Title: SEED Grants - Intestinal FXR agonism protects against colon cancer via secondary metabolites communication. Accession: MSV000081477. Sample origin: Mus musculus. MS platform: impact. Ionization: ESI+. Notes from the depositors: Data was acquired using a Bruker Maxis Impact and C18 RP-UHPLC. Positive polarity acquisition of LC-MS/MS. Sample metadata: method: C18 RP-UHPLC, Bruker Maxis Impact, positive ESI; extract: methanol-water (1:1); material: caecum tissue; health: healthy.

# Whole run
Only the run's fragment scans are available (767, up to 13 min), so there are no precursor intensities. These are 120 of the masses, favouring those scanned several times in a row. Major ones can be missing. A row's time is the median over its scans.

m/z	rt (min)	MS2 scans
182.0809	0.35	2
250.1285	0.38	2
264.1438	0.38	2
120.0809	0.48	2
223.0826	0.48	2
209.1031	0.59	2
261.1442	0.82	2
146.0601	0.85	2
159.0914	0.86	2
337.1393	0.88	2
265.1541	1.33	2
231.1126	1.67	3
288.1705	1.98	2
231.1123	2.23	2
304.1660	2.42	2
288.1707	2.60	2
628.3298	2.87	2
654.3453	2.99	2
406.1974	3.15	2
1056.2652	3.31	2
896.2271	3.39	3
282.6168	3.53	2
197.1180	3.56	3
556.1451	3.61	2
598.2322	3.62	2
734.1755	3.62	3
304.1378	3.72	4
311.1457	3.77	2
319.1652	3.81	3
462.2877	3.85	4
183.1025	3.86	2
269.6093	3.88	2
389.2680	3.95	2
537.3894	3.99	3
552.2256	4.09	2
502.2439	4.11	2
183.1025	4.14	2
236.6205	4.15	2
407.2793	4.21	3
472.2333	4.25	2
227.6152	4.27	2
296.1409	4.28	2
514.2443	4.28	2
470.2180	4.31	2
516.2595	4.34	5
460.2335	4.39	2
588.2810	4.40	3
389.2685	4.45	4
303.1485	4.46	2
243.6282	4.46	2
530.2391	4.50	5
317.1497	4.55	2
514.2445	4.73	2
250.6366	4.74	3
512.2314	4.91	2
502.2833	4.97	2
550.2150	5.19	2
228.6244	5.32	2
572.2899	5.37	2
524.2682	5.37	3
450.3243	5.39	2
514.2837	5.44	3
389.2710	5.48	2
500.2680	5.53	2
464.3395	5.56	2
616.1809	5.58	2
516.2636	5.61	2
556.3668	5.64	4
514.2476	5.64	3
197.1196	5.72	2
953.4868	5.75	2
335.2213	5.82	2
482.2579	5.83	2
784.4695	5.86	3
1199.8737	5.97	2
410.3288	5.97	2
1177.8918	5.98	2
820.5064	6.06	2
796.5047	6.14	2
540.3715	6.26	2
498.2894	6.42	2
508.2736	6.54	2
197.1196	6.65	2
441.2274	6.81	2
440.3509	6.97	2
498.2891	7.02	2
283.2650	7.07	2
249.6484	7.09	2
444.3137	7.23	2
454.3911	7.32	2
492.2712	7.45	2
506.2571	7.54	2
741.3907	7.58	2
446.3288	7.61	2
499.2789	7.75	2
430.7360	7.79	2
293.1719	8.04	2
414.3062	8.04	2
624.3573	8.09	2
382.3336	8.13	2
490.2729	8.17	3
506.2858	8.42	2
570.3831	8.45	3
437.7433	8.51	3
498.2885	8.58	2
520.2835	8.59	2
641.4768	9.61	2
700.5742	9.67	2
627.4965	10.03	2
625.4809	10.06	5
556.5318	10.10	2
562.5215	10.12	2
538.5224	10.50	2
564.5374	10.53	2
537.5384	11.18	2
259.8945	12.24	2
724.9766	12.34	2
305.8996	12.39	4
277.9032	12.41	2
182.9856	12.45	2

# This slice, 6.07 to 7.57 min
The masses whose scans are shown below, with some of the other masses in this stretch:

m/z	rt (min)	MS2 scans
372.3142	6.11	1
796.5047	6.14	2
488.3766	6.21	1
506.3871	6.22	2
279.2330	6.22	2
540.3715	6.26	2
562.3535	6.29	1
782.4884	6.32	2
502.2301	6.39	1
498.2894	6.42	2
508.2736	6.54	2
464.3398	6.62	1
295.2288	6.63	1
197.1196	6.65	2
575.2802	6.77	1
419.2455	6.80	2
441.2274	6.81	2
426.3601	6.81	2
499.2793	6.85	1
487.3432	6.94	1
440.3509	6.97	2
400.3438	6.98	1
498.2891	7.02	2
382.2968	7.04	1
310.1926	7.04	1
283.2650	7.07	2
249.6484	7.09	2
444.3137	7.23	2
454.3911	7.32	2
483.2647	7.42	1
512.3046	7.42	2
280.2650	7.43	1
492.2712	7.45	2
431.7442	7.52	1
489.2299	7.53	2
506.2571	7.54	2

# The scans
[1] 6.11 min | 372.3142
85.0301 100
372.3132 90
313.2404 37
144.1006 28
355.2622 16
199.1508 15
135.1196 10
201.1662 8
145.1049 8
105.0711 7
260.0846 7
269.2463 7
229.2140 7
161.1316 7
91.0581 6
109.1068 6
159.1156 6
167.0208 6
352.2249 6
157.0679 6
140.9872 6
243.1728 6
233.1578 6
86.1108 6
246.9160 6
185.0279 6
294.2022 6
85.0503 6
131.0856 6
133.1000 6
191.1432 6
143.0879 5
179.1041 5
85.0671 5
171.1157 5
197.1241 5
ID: The ion is C21H42NO4+. A better scan would help confirm this.

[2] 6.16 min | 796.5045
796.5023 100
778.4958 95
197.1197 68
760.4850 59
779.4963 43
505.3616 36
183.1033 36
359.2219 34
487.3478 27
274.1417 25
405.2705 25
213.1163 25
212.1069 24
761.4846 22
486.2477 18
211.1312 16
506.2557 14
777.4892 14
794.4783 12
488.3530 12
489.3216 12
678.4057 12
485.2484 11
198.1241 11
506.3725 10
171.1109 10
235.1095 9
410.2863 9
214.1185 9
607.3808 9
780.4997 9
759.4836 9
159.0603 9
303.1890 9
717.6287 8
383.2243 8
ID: Neutral losses: H2O to 778.4958, 2 H2O to 760.4850.

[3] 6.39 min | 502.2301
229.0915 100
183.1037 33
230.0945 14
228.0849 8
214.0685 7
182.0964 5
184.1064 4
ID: Formula candidates: C23H36NO11+ 0.33.

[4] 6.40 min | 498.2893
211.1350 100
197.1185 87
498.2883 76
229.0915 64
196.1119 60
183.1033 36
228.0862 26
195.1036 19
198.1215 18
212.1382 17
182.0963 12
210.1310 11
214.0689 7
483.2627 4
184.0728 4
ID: Tentative composition C22H45NO9P+. A better scan would help confirm this.
Peak assignments:
  182.0963 C13H12N+
  183.1033 C10H15O3+
  184.0728 C5H15NO4P+
  195.1036 C11H15O3+
  197.1185 C11H17O3+
  211.1350 C12H19O3+
  228.0862 C10H14NO5+
  498.2883 C22H45NO9P+ precursor

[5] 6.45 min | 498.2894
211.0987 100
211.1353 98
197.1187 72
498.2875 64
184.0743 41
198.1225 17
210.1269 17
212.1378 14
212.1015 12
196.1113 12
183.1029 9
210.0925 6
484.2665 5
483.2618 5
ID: Tentative composition C22H45NO9P+. A better scan would help confirm this.
Peak assignments:
  183.1029 C10H15O3+
  184.0743 C5H15NO4P+
  197.1187 C11H17O3+
  210.0925 C14H12NO+
  211.0987 C11H15O4+
  211.1353 C12H19O3+
  484.2665 C21H43NO9P+ loss of CH2
  498.2875 C22H45NO9P+ precursor

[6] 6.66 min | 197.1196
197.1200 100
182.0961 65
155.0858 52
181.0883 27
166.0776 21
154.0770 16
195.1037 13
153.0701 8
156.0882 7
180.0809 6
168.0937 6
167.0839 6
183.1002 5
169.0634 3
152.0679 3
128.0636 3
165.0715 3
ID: Neutral losses: CH5N to 166.0776. Small ions: 155.0858 C12H11+.

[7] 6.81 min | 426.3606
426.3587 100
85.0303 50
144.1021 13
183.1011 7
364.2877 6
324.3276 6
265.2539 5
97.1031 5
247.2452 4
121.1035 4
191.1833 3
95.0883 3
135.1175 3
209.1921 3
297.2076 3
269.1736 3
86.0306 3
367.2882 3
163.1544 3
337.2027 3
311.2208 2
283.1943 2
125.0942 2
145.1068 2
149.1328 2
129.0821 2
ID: The ion is C25H48NO4+.

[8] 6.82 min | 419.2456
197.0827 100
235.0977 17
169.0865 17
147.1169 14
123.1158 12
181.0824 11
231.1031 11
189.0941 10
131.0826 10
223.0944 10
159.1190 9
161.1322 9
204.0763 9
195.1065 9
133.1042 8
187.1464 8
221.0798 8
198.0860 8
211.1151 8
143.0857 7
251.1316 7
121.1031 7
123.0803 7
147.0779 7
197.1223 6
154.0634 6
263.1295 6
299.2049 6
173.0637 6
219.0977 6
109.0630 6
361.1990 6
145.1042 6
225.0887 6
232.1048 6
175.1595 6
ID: Tentative composition C24H35O6+.
Peak assignments:
  123.0803 C8H11O+
  143.0857 C11H11+
  147.1169 C11H15+
  161.1322 C12H17+
  169.0865 C9H13O3+
  197.0827 C10H13O4+
  231.1031 C14H15O3+ loss of C10H20O3
  235.0977 C13H15O4+ loss of C11H20O2
  263.1295 C15H19O4+ loss of C9H16O2

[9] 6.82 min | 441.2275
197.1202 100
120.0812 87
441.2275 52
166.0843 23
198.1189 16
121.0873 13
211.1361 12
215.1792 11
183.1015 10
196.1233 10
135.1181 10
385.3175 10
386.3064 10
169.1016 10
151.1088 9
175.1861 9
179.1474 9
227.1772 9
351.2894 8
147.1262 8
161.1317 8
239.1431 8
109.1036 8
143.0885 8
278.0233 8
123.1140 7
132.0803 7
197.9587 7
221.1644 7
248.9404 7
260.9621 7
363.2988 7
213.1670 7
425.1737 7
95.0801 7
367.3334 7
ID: Small ions: 169.1016 C13H13+, 135.1181 C10H15+, 120.0812 C8H10N+. Commonly read as 120.0812 (phenylalanine immonium), though other structures fit.

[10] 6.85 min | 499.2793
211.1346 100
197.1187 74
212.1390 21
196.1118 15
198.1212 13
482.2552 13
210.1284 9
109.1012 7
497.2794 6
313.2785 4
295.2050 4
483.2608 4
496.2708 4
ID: Neutral losses: NH3 to 482.2552. Small ions: 109.1012 C8H13+.

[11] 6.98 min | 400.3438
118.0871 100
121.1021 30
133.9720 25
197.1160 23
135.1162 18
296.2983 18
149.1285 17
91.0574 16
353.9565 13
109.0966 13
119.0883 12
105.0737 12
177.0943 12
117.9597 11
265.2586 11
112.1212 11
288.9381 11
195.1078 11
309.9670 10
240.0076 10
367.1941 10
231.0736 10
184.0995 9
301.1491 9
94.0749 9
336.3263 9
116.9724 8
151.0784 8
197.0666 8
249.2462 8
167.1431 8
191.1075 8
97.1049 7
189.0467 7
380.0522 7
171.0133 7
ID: The ion is C23H46NO4+.

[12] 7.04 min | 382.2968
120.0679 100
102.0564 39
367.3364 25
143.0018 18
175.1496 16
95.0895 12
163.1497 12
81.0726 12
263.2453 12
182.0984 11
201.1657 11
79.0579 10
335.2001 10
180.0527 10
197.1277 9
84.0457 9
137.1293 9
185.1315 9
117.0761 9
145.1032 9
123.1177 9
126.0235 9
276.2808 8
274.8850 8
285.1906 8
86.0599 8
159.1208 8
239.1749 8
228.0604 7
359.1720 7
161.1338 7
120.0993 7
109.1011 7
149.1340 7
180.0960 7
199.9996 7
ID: The ion is C22H40NO4+. Much of the strong signal is not assigned to this ion.

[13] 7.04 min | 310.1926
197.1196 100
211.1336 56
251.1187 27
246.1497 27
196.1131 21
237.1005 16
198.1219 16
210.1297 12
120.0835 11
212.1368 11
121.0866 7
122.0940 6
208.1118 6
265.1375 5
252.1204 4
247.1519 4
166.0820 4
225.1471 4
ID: Neutral losses: C3H9N to 251.1187.

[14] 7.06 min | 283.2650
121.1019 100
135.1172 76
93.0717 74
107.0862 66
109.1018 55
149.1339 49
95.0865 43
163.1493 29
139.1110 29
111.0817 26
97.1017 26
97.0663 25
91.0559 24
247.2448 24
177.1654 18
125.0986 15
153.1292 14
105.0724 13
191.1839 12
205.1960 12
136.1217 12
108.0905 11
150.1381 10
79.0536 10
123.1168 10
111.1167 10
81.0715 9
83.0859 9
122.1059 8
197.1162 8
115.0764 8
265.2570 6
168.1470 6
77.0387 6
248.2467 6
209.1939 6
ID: C18H35O2+; most likely C18H34O2 as [M+H]+. No structure assigned.
Peak assignments:
  77.0387 C6H5+
  79.0536 C6H7+
  81.0715 C6H9+
  83.0859 C6H11+
  95.0865 C7H11+ loss of C11H24O2
  97.0663 C6H9O+ loss of C12H26O
  97.1017 C7H13+ loss of C11H22O2
  107.0862 C8H11+
  109.1018 C8H13+ loss of C10H22O2
  111.0817 C7H11O+ loss of C11H24O
  111.1167 C8H15+ loss of C10H20O2
  115.0764 C6H11O2+ loss of C12H24
  121.1019 C9H13+
  123.1168 C9H15+ loss of C9H20O2
  135.1172 C10H15+
  139.1110 C9H15O+ loss of C9H20O
  149.1339 C11H17+
  153.1292 C10H17O+ loss of C8H18O
  205.1960 C15H25+
  247.2448 C18H31+ loss of 2 H2O

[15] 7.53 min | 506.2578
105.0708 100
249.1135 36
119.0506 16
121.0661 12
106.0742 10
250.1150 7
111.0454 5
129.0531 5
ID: [M+NH4]+ of C30H32O6; a weak lead is Cc1ccc(C2OCC(C3OC(c4ccc(C)cc4)OC4COC(c5ccc(C)cc5)OC43)O2)cc1 or something close to it.
Peak assignments:
  105.0708 C8H9+
  111.0454 C6H7O2+
  119.0506 C8H7O+
  121.0661 C8H9O+
  249.1135 C14H17O4+
Ranked candidates for C30H32O6 [M+NH4]+:
  Cc1ccc(C2OCC(C3OC(c4ccc(C)cc4)OC4COC(c5ccc(C)cc5)OC43)O2)cc1: 19%
  other: 81%

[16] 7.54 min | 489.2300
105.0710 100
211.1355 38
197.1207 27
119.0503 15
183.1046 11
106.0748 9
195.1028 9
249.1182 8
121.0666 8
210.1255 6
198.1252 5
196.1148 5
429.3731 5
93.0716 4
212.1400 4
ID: Elutes with scan 15, and together they fit one molecule, C30H32O6, as [M+NH4]+ there and [M+H]+ here. The ion is then C30H33O6+.
Peak assignments:
  105.0710 C8H9+
  119.0503 C8H7O+
  121.0666 C8H9O+
  195.1028 C11H15O3+

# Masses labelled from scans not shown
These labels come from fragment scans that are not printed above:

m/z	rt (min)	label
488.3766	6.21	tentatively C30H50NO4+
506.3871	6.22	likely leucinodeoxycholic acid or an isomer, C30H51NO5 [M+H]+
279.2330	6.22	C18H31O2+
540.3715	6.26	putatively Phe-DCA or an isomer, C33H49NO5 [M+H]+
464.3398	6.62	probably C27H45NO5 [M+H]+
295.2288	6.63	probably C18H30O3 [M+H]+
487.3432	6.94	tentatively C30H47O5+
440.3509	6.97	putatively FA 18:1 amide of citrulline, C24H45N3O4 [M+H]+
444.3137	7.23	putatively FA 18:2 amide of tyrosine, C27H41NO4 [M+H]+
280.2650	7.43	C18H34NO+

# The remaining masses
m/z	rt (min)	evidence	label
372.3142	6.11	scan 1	probably C21H42NO4+
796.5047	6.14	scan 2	unassigned
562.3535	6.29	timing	probably [M+Na]+ of the molecule that gives 540.3715 (putatively Phe-DCA or an isomer)
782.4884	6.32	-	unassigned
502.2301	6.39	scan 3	unassigned
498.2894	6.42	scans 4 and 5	tentatively C22H45NO9P+
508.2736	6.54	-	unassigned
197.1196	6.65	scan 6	unassigned
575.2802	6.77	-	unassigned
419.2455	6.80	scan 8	tentatively C24H35O6+
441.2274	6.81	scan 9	unassigned
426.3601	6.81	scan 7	probably C25H48NO4+
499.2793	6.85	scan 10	unassigned
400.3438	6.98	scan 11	probably C23H46NO4+
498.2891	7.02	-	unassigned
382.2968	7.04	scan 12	probably C22H40NO4+ (the spectrum may be mixed)
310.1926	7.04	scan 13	unassigned
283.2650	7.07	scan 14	probably C18H34O2 [M+H]+
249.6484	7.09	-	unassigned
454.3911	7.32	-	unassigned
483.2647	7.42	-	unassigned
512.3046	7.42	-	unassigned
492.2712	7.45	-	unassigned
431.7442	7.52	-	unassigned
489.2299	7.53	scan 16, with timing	probably [M+H]+ of the molecule that gives 506.2571 (C30H32O6), usually a lab contaminant
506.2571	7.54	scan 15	tentatively Cc1ccc(C2OCC(C3OC(c4ccc(C)cc4)OC4COC(c5ccc(C)cc5)OC43)O2)cc1 or an isomer, C30H32O6 [M+NH4]+, usually a lab contaminant

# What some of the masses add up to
- At 6.26 min, 2 masses probably come from one molecule, putatively Phe-DCA or an isomer (C33H49NO5): 540.3715 [M+H]+ and 562.3535 [M+Na]+.
- At 7.54 min, 2 masses probably come from one molecule, tentatively Cc1ccc(C2OCC(C3OC(c4ccc(C)cc4)OC4COC(c5ccc(C)cc5)OC43)O2)cc1 or an isomer (C30H32O6), usually a lab contaminant: 506.2571 [M+NH4]+ and 489.2299 [M+H]+.